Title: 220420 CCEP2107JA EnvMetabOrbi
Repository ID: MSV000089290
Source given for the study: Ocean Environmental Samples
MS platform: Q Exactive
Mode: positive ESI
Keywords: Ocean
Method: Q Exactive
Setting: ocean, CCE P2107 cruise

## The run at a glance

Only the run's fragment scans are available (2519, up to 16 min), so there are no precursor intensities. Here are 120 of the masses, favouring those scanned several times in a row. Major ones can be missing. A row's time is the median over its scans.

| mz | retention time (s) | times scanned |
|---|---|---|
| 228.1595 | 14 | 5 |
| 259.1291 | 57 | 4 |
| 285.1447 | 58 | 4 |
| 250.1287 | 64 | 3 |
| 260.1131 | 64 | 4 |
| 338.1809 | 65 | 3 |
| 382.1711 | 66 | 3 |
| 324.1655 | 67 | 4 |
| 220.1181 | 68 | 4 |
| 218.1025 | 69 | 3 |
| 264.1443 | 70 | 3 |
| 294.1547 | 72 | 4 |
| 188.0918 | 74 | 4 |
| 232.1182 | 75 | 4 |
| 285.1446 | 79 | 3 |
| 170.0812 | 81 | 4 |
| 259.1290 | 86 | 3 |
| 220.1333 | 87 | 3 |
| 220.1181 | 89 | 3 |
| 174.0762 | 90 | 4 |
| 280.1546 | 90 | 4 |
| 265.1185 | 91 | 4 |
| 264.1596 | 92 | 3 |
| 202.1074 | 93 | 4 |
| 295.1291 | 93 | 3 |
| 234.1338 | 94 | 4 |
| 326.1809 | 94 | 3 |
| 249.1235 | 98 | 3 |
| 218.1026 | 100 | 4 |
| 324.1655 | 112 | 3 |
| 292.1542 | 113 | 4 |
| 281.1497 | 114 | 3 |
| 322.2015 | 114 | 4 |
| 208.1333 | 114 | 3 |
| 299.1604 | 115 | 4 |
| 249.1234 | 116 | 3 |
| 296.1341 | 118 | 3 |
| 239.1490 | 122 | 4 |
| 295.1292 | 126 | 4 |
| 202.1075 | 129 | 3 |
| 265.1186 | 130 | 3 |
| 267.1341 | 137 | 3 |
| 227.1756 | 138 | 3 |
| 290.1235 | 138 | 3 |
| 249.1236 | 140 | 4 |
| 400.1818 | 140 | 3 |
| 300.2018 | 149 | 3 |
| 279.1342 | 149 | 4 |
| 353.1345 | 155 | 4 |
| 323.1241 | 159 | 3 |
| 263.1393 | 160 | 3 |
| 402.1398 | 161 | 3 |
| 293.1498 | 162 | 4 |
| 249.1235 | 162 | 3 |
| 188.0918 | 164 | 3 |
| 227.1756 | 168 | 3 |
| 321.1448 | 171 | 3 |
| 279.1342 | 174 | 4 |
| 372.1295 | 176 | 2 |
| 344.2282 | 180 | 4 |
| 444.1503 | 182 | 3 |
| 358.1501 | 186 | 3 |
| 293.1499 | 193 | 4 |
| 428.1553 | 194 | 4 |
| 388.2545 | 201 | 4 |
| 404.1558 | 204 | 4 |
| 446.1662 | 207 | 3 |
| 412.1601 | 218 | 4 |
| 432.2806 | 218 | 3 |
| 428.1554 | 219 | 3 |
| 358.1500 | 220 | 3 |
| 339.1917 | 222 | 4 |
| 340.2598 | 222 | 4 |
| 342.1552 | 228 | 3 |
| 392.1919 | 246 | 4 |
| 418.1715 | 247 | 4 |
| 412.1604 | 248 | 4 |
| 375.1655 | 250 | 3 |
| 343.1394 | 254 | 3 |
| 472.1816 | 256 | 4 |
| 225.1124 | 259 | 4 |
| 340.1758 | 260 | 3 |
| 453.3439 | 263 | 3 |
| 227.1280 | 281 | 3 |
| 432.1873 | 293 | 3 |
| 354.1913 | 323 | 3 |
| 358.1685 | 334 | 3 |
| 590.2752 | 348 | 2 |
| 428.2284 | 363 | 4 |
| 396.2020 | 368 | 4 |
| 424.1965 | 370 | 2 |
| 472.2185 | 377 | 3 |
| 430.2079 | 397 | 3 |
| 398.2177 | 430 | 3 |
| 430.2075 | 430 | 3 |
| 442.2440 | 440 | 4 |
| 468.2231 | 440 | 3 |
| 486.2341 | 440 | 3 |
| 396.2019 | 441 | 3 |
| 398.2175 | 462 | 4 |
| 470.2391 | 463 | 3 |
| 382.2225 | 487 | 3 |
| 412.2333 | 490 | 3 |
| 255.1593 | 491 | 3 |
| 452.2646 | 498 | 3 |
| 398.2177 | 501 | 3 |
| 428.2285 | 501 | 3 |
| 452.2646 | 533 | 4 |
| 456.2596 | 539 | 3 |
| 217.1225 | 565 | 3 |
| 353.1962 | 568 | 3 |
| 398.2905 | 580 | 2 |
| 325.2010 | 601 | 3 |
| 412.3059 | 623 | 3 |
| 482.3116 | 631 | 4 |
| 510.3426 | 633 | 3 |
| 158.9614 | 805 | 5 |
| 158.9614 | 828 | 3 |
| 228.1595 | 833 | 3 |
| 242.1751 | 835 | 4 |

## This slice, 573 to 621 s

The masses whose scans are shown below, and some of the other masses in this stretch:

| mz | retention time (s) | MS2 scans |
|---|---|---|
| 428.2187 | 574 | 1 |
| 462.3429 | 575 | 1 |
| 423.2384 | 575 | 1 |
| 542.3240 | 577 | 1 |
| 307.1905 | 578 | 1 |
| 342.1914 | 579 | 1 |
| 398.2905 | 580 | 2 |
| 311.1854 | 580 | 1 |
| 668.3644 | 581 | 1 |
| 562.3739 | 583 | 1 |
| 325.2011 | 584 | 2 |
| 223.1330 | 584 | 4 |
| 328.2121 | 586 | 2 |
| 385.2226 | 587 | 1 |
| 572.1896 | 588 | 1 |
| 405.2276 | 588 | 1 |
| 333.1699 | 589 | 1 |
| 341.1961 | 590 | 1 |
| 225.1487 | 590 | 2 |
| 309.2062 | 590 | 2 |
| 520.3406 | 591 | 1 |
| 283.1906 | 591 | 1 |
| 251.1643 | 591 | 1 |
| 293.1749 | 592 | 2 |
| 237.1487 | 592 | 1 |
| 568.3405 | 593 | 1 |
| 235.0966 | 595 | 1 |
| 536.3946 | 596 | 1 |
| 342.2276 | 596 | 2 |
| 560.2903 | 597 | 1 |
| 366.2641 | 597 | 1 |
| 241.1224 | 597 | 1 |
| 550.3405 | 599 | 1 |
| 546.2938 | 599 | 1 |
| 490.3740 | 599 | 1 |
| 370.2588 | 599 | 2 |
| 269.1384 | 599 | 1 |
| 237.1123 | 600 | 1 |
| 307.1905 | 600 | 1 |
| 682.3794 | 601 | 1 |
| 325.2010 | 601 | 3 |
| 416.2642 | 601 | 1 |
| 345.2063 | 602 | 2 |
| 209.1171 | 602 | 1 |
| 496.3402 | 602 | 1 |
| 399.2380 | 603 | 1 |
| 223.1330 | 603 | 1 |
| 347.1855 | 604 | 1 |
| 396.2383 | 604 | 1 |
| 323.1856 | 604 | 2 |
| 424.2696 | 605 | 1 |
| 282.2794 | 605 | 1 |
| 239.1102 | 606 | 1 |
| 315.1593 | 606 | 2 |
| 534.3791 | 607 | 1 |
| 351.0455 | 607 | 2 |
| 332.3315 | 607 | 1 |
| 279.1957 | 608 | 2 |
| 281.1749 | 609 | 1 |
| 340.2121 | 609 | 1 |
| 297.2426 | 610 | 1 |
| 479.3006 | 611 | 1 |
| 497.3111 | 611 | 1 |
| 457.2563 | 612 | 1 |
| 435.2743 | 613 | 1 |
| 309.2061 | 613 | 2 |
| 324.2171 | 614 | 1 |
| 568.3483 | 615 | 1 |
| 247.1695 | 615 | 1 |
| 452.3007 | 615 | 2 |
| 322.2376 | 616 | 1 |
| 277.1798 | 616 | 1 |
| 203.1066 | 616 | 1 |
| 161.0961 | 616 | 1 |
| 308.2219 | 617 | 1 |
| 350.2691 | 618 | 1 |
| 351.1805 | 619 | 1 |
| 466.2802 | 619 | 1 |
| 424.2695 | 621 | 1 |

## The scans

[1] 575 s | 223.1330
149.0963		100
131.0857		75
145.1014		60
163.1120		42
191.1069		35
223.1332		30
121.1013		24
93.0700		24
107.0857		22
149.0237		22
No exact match. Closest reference: Methyl jasmonate, CCC=CCC1C(=O)CCC1CC(=O)OC ([M+H]+ 225.1485), shifted by -2.0157 (-H2). That gives C13H18O3 ([M+H]+). Most simply two fewer hydrogens (one more ring or double bond), position undetermined. The scaffold is a hypothesis.
Assigned peaks: 223.1332 precursor; 191.1069 C12H15O2+ loss of CH4O; 163.1120 C11H15O+ loss of C2H4O2; 149.0963 C10H13O+ loss of C3H6O2; 145.1014 C11H13+ loss of C2H6O3; 131.0857 C10H11+ loss of C3H8O3; 121.1013 C9H13+; 107.0857 C8H11+; 93.0700 C7H9+

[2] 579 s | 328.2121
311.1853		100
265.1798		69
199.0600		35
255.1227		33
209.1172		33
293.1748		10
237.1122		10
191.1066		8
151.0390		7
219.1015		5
Ion C17H30NO5+, likely [M+NH4]+ of C17H26O5; structure open.
Assigned peaks: 311.1853 C17H27O5+ loss of NH3; 293.1748 C17H25O4+ loss of H2O + NH3; 265.1798 C16H25O3+ loss of CH5NO2; 255.1227 C13H19O5+ loss of C4H11N; 209.1172 C12H17O3+; 199.0600 C9H11O5+; 151.0390 C8H7O3+

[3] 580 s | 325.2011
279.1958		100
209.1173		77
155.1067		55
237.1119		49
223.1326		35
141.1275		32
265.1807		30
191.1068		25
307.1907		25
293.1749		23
Ion formula C18H29O5+; adduct and structure open.
Assigned peaks: 307.1907 C18H27O4+ loss of H2O; 293.1749 C17H25O4+ loss of CH4O; 279.1958 C17H27O3+ loss of CH2O2; 265.1807 C16H25O3+ loss of C2H4O2; 237.1119 C13H17O4+ loss of C5H12O; 223.1326 C13H19O3+; 209.1173 C12H17O3+; 191.1068 C12H15O2+; 155.1067 C9H15O2+; 141.1275 C9H17O+

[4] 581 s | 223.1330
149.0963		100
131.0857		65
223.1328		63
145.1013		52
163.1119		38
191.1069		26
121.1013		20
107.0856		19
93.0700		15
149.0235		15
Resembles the [M+H]+ spectrum of Methyl jasmonate (CCC=CCC1C(=O)CCC1CC(=O)OC, m/z 225.1485); the precursor differs by -H2. That gives C13H18O3 ([M+H]+). Reads as two fewer hydrogens (one more ring or double bond). The link is tentative.
Assigned peaks: 223.1328 precursor; 191.1069 C12H15O2+ loss of CH4O; 163.1119 C11H15O+ loss of C2H4O2; 149.0963 C10H13O+ loss of C3H6O2; 145.1013 C11H13+ loss of C2H6O3; 131.0857 C10H11+ loss of C3H8O3; 121.1013 C9H13+; 107.0856 C8H11+; 93.0700 C7H9+

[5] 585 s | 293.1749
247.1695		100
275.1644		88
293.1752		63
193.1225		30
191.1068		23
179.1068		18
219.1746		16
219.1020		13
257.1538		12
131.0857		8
Level 3: related to the [M+H]+ ion of Terrecyclic Acid, C=C1C(=O)CC2C3CCC(C(=O)O)C12CC3(C)C, with +C2H4O (+44.0262 Da). Formula C17H24O4, [M+H]+. Treat the relationship as a lead only.
Assigned peaks: 293.1752 precursor; 275.1644 C17H23O3+ loss of H2O; 257.1538 C17H21O2+ loss of 2 H2O; 247.1695 C16H23O2+ loss of CH2O2; 219.1746 C15H23O+ loss of C2H2O3; 219.1020 C13H15O3+ loss of C4H10O; 191.1068 C12H15O2+; 131.0857 C10H11+

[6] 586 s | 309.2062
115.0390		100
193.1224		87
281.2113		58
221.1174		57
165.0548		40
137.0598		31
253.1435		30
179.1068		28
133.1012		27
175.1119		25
Ion formula C18H29O4+; adduct and structure open.
Assigned peaks: 281.2113 C17H29O3+ loss of CO; 253.1435 C14H21O4+ loss of C4H8; 221.1174 C13H17O3+ loss of C5H12O; 193.1224 C12H17O2+; 179.1068 C11H15O2+; 175.1119 C12H15O+; 165.0548 C9H9O3+; 137.0598 C8H9O2+; 133.1012 C10H13+; 115.0390 C5H7O3+

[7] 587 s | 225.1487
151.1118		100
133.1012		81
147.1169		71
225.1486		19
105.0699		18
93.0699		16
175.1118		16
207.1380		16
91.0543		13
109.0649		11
Ion formula C13H21O3+; adduct and structure open.
Assigned peaks: 225.1486 precursor; 207.1380 C13H19O2+ loss of H2O; 175.1118 C12H15O+; 151.1118 C10H15O+ loss of C3H6O2; 147.1169 C11H15+ loss of C2H6O3; 133.1012 C10H13+ loss of C3H8O3; 109.0649 C7H9O+; 105.0699 C8H9+; 93.0699 C7H9+; 91.0543 C7H7+

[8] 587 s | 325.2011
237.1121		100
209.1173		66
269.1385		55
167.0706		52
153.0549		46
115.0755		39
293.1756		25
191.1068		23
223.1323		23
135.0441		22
Ion formula C18H29O5+; adduct and structure open.
Assigned peaks: 293.1756 C17H25O4+ loss of CH4O; 269.1385 C14H21O5+ loss of C4H8; 237.1121 C13H17O4+ loss of C5H12O; 223.1323 C13H19O3+; 209.1173 C12H17O3+; 191.1068 C12H15O2+; 167.0706 C9H11O3+; 153.0549 C8H9O3+; 135.0441 C8H7O2+; 115.0755 C6H11O2+

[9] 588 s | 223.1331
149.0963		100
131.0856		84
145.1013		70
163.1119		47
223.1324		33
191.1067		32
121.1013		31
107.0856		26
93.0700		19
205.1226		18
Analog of Methyl jasmonate (CCC=CCC1C(=O)CCC1CC(=O)OC); mass difference -2.0157, -H2. So [M+H]+ of C13H18O3. Reads as two fewer hydrogens (one more ring or double bond). The scaffold is a hypothesis.
Assigned peaks: 223.1324 precursor; 205.1226 C13H17O2+ loss of H2O; 191.1067 C12H15O2+ loss of CH4O; 163.1119 C11H15O+ loss of C2H4O2; 149.0963 C10H13O+ loss of C3H6O2; 145.1013 C11H13+ loss of C2H6O3; 131.0856 C10H11+ loss of C3H8O3; 121.1013 C9H13+; 107.0856 C8H11+; 93.0700 C7H9+

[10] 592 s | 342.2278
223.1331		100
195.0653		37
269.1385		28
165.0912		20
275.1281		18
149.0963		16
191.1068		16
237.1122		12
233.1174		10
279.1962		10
Ion C18H32NO5+, likely [M+NH4]+ of C18H28O5; structure open.
Assigned peaks: 279.1962 C17H27O3+ loss of CH5NO2; 269.1385 C14H21O5+ loss of C4H11N; 223.1331 C13H19O3+; 165.0912 C10H13O2+; 149.0963 C10H13O+

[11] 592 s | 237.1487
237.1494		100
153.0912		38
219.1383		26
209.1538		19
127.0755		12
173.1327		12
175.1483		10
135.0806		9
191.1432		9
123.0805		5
Ion C14H21O3+, likely [M+H]+ of C14H20O3; structure open.
Assigned peaks: 237.1494 precursor; 219.1383 C14H19O2+ loss of H2O; 209.1538 C13H21O2+ loss of CO; 191.1432 C13H19O+ loss of CH2O2; 175.1483 C13H19+ loss of CH2O3; 173.1327 C13H17+ loss of CH2O2 + H2O; 153.0912 C9H13O2+ loss of C5H8O; 135.0806 C9H11O+; 127.0755 C7H11O2+; 123.0805 C8H11O+

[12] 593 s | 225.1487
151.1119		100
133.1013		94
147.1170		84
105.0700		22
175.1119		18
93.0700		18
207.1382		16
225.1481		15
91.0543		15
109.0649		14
Ion formula C13H21O3+; adduct and structure open.
Assigned peaks: 225.1481 precursor; 207.1382 C13H19O2+ loss of H2O; 175.1119 C12H15O+; 151.1119 C10H15O+ loss of C3H6O2; 147.1170 C11H15+ loss of C2H6O3; 133.1013 C10H13+ loss of C3H8O3; 109.0649 C7H9O+; 105.0700 C8H9+; 93.0700 C7H9+; 91.0543 C7H7+

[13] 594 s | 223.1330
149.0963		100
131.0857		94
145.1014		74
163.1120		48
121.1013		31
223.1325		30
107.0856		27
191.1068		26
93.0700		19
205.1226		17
Level 3: related to the [M+H]+ ion of Methyl jasmonate, CCC=CCC1C(=O)CCC1CC(=O)OC, with -H2 (-2.0157 Da). Likely C13H18O3, observed as [M+H]+. Reads as two fewer hydrogens (one more ring or double bond). The formula is firmer than the structure.
Assigned peaks: 223.1325 precursor; 205.1226 C13H17O2+ loss of H2O; 191.1068 C12H15O2+ loss of CH4O; 163.1120 C11H15O+ loss of C2H4O2; 149.0963 C10H13O+ loss of C3H6O2; 145.1014 C11H13+ loss of C2H6O3; 131.0857 C10H11+ loss of C3H8O3; 121.1013 C9H13+; 107.0856 C8H11+; 93.0700 C7H9+

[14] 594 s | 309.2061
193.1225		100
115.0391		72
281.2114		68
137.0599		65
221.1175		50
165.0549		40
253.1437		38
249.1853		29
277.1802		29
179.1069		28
Ion formula C18H29O4+; adduct and structure open.
Assigned peaks: 281.2114 C17H29O3+ loss of CO; 277.1802 C17H25O3+ loss of CH4O; 253.1437 C14H21O4+ loss of C4H8; 249.1853 C16H25O2+ loss of C2H4O2; 221.1175 C13H17O3+ loss of C5H12O; 193.1225 C12H17O2+; 179.1069 C11H15O2+; 165.0549 C9H9O3+; 137.0599 C8H9O2+; 115.0391 C5H7O3+

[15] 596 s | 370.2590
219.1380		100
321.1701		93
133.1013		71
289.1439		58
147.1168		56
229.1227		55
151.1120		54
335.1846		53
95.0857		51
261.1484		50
Ion C20H36NO5+, likely [M+NH4]+ of C20H32O5; structure open.
Assigned peaks: 151.1120 C10H15O+; 147.1168 C11H15+; 133.1013 C10H13+; 95.0857 C7H11+

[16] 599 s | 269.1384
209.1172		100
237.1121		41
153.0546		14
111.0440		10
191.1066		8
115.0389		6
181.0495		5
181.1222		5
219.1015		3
Ion formula C14H21O5+; adduct and structure open.
Assigned peaks: 237.1121 C13H17O4+ loss of CH4O; 209.1172 C12H17O3+ loss of C2H4O2; 191.1066 C12H15O2+ loss of C2H6O3; 181.1222 C11H17O2+ loss of C3H4O3; 181.0495 C9H9O4+ loss of C5H12O; 153.0546 C8H9O3+; 115.0389 C5H7O3+; 111.0440 C6H7O2+

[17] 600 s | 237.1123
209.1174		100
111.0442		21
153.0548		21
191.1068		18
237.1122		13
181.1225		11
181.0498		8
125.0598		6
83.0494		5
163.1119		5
Ion formula C13H17O4+; adduct and structure open.
Assigned peaks: 237.1122 precursor; 209.1174 C12H17O3+ loss of CO; 191.1068 C12H15O2+ loss of CH2O2; 181.1225 C11H17O2+ loss of C2O2; 181.0498 C9H9O4+ loss of C4H8; 163.1119 C11H15O+ loss of C2H2O3; 153.0548 C8H9O3+ loss of C5H8O; 125.0598 C7H9O2+; 111.0442 C6H7O2+; 83.0494 C5H7O+

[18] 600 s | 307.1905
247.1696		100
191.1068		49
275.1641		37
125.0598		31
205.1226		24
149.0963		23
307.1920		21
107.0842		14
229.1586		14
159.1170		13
Appears at about the same time as scan 10, and the two masses fit one molecule, C18H28O5, as [M+NH4]+ there and [M+H-H2O]+ here. The ion is then C18H27O4+.
Assigned peaks: 307.1920 precursor; 275.1641 C17H23O3+ loss of CH4O; 247.1696 C16H23O2+ loss of C2H4O2; 229.1586 C16H21O+ loss of C2H6O3; 205.1226 C13H17O2+; 191.1068 C12H15O2+; 159.1170 C12H15+; 149.0963 C10H13O+; 125.0598 C7H9O2+

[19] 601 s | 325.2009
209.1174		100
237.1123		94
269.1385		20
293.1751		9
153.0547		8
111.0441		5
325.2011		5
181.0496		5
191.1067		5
Ion C18H29O5+, likely [M+H]+ of C18H28O5; structure open.
Assigned peaks: 325.2011 precursor; 293.1751 C17H25O4+ loss of CH4O; 269.1385 C14H21O5+ loss of C4H8; 237.1123 C13H17O4+ loss of C5H12O; 209.1174 C12H17O3+; 191.1067 C12H15O2+; 181.0496 C9H9O4+; 153.0547 C8H9O3+; 111.0441 C6H7O2+

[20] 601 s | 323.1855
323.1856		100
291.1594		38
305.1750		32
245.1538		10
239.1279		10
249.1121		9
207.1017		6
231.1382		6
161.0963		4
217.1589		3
Ion C18H27O5+, likely [M+H]+ of C18H26O5; structure open.
Assigned peaks: 323.1856 precursor; 305.1750 C18H25O4+ loss of H2O; 291.1594 C17H23O4+ loss of CH4O; 249.1121 C14H17O4+ loss of C4H10O; 245.1538 C16H21O2+ loss of C2H6O3; 239.1279 C13H19O4+ loss of C5H8O; 231.1382 C15H19O2+ loss of C3H8O3; 217.1589 C15H21O+; 207.1017 C12H15O3+; 161.0963 C11H13O+

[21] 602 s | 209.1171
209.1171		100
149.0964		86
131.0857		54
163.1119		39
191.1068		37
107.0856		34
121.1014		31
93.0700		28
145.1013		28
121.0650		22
Ion formula C12H17O3+; adduct and structure open.
Assigned peaks: 209.1171 precursor; 191.1068 C12H15O2+ loss of H2O; 163.1119 C11H15O+ loss of CH2O2; 149.0964 C10H13O+ loss of C2H4O2; 145.1013 C11H13+ loss of CH2O2 + H2O; 131.0857 C10H11+ loss of C2H6O3; 121.1014 C9H13+ loss of C3H4O3; 121.0650 C8H9O+ loss of C4H8O2; 107.0856 C8H11+; 93.0700 C7H9+

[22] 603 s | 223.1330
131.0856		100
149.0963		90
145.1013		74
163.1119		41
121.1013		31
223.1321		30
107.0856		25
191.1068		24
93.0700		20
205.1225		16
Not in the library, but it fragments like Methyl jasmonate (CCC=CCC1C(=O)CCC1CC(=O)OC) offset by -2.0157 = -H2. So [M+H]+ of C13H18O3. Reads as two fewer hydrogens (one more ring or double bond). The link is tentative.
Assigned peaks: 223.1321 precursor; 205.1225 C13H17O2+ loss of H2O; 191.1068 C12H15O2+ loss of CH4O; 163.1119 C11H15O+ loss of C2H4O2; 149.0963 C10H13O+ loss of C3H6O2; 145.1013 C11H13+ loss of C2H6O3; 131.0856 C10H11+ loss of C3H8O3; 121.1013 C9H13+; 107.0856 C8H11+; 93.0700 C7H9+

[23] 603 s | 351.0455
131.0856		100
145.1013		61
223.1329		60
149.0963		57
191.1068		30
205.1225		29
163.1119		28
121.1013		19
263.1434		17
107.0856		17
Small ions: 149.0963 C10H13O+, 145.1013 C11H13+, 131.0856 C10H11+, 121.1013 C9H13+, 107.0856 C8H11+.

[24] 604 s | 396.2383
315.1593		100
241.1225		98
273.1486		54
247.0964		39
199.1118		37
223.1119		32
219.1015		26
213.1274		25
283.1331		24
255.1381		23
Ion C21H34NO6+, likely [M+NH4]+ of C21H30O6; structure open.
Assigned peaks: 315.1593 C19H23O4+; 283.1331 C18H19O3+; 219.1015 C13H15O3+; 213.1274 C15H17O+; 199.1118 C14H15O+

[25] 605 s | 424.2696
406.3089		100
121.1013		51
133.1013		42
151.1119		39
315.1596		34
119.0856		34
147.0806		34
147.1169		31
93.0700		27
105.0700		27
Ion C23H38NO6+, likely [M+NH4]+ of C23H34O6; structure open.
Assigned peaks: 151.1119 C10H15O+; 147.1169 C11H15+; 147.0806 C10H11O+; 133.1013 C10H13+; 121.1013 C9H13+; 119.0856 C9H11+; 105.0700 C8H9+; 93.0700 C7H9+

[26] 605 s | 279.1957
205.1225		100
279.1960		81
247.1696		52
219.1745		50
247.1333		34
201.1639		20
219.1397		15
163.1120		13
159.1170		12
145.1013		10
Ion formula C17H27O3+; adduct and structure open.
Assigned peaks: 279.1960 precursor; 247.1696 C16H23O2+ loss of CH4O; 219.1745 C15H23O+ loss of C2H4O2; 205.1225 C13H17O2+ loss of C4H10O; 201.1639 C15H21+ loss of C2H6O3; 163.1120 C11H15O+; 159.1170 C12H15+; 145.1013 C11H13+

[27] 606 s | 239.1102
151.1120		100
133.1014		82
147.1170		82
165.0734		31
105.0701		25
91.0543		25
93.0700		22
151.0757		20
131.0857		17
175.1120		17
Best ion formula, uncertain: C13H19O2S+.
Assigned peaks: 175.1120 C12H15O+ loss of CH4OS; 165.0734 C10H13S+ loss of C3H6O2; 151.1120 C10H15O+ loss of C3H4OS; 151.0757 C9H11O2+ loss of C4H8S; 147.1170 C11H15+ loss of C2H4O2S; 133.1014 C10H13+; 131.0857 C10H11+; 105.0701 C8H9+; 93.0700 C7H9+; 91.0543 C7H7+

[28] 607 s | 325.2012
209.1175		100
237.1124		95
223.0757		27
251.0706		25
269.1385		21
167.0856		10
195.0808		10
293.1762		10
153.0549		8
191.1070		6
Best ion formula, uncertain: C18H29O5+. A better scan would help confirm this.
Structure candidates for C18H28O5 [M+H]+, most likely first: Hymeglusin, CC(=CC(=O)O)C=C(C)CC(C)CCCCC1OC(=O)C1CO (11%); none of these (89%)
Assigned peaks: 269.1385 C14H21O5+ loss of C4H8; 237.1124 C13H17O4+ loss of C5H12O; 209.1175 C12H17O3+; 191.1070 C12H15O2+; 167.0856 C13H11+; 153.0549 C8H9O3+

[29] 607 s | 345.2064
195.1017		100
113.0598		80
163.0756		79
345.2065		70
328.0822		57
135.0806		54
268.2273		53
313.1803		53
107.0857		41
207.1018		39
Ion formula C21H29O4+; adduct and structure open.
Assigned peaks: 345.2065 precursor; 313.1803 C20H25O3+ loss of CH4O; 207.1018 C12H15O3+; 195.1017 C11H15O3+; 163.0756 C10H11O2+; 135.0806 C9H11O+; 113.0598 C6H9O2+; 107.0857 C8H11+

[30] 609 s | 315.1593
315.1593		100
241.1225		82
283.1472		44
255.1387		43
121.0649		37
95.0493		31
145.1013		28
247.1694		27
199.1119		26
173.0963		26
Ion formula C19H23O4+; adduct and structure open.
Assigned peaks: 315.1593 precursor; 255.1387 C17H19O2+ loss of C2H4O2; 241.1225 C16H17O2+ loss of C3H6O2; 199.1119 C14H15O+; 173.0963 C12H13O+; 145.1013 C11H13+; 121.0649 C8H9O+; 95.0493 C6H7O+

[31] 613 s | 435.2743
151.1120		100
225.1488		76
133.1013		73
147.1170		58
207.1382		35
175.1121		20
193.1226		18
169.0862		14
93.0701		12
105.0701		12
Ion C25H39O6+, likely [M+H]+ of C25H38O6; structure open.
Assigned peaks: 225.1488 C13H21O3+; 207.1382 C13H19O2+; 193.1226 C12H17O2+; 175.1121 C12H15O+; 169.0862 C9H13O3+; 151.1120 C10H15O+; 147.1170 C11H15+; 133.1013 C10H13+; 105.0701 C8H9+; 93.0701 C7H9+

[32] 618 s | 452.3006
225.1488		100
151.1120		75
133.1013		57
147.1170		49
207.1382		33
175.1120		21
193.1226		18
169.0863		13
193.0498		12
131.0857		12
Comes out with scan 31, and the two masses fit one molecule, C25H38O6, as [M+H]+ there and [M+NH4]+ here. The ion is then C25H42NO6+.
Assigned peaks: 225.1488 C13H21O3+; 207.1382 C13H19O2+; 193.1226 C12H17O2+; 193.0498 C10H9O4+; 175.1120 C12H15O+; 169.0863 C9H13O3+; 151.1120 C10H15O+; 147.1170 C11H15+; 133.1013 C10H13+; 131.0857 C10H11+

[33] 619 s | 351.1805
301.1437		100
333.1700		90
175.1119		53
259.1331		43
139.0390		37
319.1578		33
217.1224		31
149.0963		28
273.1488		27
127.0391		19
Ion C19H27O6+, likely [M+H]+ of C19H26O6; structure open.
Assigned peaks: 333.1700 C19H25O5+ loss of H2O; 301.1437 C18H21O4+; 273.1488 C17H21O3+ loss of C2H6O3; 259.1331 C16H19O3+ loss of C3H8O3; 217.1224 C14H17O2+; 175.1119 C12H15O+; 149.0963 C10H13O+; 139.0390 C7H7O3+; 127.0391 C6H7O3+

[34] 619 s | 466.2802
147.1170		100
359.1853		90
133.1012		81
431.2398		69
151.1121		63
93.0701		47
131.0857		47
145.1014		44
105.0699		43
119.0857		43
Ion C25H40NO7+, likely [M+NH4]+ of C25H36O7; structure open.
Assigned peaks: 151.1121 C10H15O+; 147.1170 C11H15+; 145.1014 C11H13+; 133.1012 C10H13+; 131.0857 C10H11+; 119.0857 C9H11+; 105.0699 C8H9+; 93.0701 C7H9+

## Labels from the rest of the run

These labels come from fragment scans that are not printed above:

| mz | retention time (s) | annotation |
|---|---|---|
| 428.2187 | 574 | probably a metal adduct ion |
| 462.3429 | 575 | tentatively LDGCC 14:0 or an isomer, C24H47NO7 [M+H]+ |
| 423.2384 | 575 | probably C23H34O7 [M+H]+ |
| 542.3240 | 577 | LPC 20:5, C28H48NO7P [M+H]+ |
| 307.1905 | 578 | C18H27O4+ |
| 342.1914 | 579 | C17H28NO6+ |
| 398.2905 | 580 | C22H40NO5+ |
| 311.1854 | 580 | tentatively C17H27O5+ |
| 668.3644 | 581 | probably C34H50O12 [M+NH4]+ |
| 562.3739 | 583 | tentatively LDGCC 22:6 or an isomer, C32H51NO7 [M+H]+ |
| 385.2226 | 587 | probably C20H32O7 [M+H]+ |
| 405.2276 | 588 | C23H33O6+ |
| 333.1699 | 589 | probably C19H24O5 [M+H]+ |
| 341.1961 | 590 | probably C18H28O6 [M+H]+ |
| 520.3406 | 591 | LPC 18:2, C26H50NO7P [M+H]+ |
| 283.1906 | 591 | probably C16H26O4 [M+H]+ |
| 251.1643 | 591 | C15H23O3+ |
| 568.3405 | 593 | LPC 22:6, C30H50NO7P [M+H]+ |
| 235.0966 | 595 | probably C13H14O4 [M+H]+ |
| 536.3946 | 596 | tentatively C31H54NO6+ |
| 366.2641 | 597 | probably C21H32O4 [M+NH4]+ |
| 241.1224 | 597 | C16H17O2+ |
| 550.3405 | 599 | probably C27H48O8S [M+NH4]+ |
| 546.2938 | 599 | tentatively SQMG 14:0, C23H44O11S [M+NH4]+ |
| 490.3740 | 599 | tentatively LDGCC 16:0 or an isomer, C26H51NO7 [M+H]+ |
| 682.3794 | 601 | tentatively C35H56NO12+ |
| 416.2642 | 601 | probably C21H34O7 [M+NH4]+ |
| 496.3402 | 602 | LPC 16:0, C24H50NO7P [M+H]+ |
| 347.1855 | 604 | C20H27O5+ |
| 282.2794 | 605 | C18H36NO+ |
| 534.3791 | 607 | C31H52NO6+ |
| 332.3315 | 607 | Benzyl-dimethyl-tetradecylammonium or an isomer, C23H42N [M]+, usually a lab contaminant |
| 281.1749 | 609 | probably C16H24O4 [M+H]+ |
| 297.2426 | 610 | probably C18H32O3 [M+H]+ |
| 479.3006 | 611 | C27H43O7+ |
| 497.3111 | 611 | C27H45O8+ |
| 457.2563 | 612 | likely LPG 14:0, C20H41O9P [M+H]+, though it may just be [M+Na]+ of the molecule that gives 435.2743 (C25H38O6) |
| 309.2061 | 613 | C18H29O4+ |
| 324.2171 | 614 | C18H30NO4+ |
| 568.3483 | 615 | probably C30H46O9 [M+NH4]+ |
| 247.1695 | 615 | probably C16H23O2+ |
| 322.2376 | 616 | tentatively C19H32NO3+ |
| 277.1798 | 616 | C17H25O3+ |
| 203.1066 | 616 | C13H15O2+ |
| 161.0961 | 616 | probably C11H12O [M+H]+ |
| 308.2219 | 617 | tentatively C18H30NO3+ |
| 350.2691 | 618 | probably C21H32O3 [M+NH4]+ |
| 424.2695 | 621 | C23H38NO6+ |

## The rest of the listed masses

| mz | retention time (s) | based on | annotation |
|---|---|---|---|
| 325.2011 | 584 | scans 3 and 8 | C18H29O5+ |
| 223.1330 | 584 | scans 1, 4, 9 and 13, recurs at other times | probably C13H18O3 [M+H]+ (perhaps background, or a peak's tail) |
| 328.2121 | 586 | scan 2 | probably C17H26O5 [M+NH4]+ |
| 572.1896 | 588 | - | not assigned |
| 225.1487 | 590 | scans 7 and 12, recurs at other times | C13H21O3+ (perhaps background, or a peak's tail) |
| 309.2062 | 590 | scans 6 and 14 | C18H29O4+ |
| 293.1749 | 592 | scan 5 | probably C17H24O4 [M+H]+ |
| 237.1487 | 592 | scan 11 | probably C14H20O3 [M+H]+ |
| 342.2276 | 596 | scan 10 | probably C18H28O5 [M+NH4]+ |
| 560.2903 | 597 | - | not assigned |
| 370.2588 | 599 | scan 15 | probably C20H32O5 [M+NH4]+ |
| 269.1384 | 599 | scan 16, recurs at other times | C14H21O5+ (perhaps background, or a peak's tail) |
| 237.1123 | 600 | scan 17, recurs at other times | C13H17O4+ (perhaps background, or a peak's tail) |
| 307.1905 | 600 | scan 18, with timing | probably [M+H-H2O]+ of the molecule that gives 342.2276 (C18H28O5) |
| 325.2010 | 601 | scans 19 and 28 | probably C18H28O5 [M+H]+ |
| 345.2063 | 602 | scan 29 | C21H29O4+ |
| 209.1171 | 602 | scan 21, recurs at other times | C12H17O3+ (perhaps background, or a peak's tail) |
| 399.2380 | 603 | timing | probably [M+H]+ of the molecule that gives 416.2642 (C21H34O7) |
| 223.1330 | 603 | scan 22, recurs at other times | probably C13H18O3 [M+H]+ (perhaps background, or a peak's tail) |
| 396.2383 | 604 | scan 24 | probably C21H30O6 [M+NH4]+ |
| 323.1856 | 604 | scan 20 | probably C18H26O5 [M+H]+ |
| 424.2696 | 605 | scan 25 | probably C23H34O6 [M+NH4]+ |
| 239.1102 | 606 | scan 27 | tentatively C13H19O2S+ |
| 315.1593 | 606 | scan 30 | C19H23O4+ |
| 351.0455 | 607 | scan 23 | not assigned |
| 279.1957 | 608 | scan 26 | C17H27O3+ |
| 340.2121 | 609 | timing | probably [M+NH4]+ of the molecule that gives 323.1856 (C18H26O5) |
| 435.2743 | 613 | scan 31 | probably C25H38O6 [M+H]+ |
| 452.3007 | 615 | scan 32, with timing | probably [M+NH4]+ of the molecule that gives 435.2743 (C25H38O6) |
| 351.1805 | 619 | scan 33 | probably C19H26O6 [M+H]+ |
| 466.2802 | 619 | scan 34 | probably C25H36O7 [M+NH4]+ |

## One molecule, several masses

- At 596 s, 2 masses probably come from one molecule, C18H28O5: 342.2276 [M+NH4]+ and 307.1905 [M+H-H2O]+.
- At 601 s, 2 masses probably come from one molecule, C21H34O7: 416.2642 [M+NH4]+ and 399.2380 [M+H]+.
- At 604 s, 2 masses probably come from one molecule, C18H26O5: 323.1856 [M+H]+ and 340.2121 [M+NH4]+.
- At 613 s, 2 masses probably come from one molecule, C25H38O6: 435.2743 [M+H]+ and 452.3007 [M+NH4]+.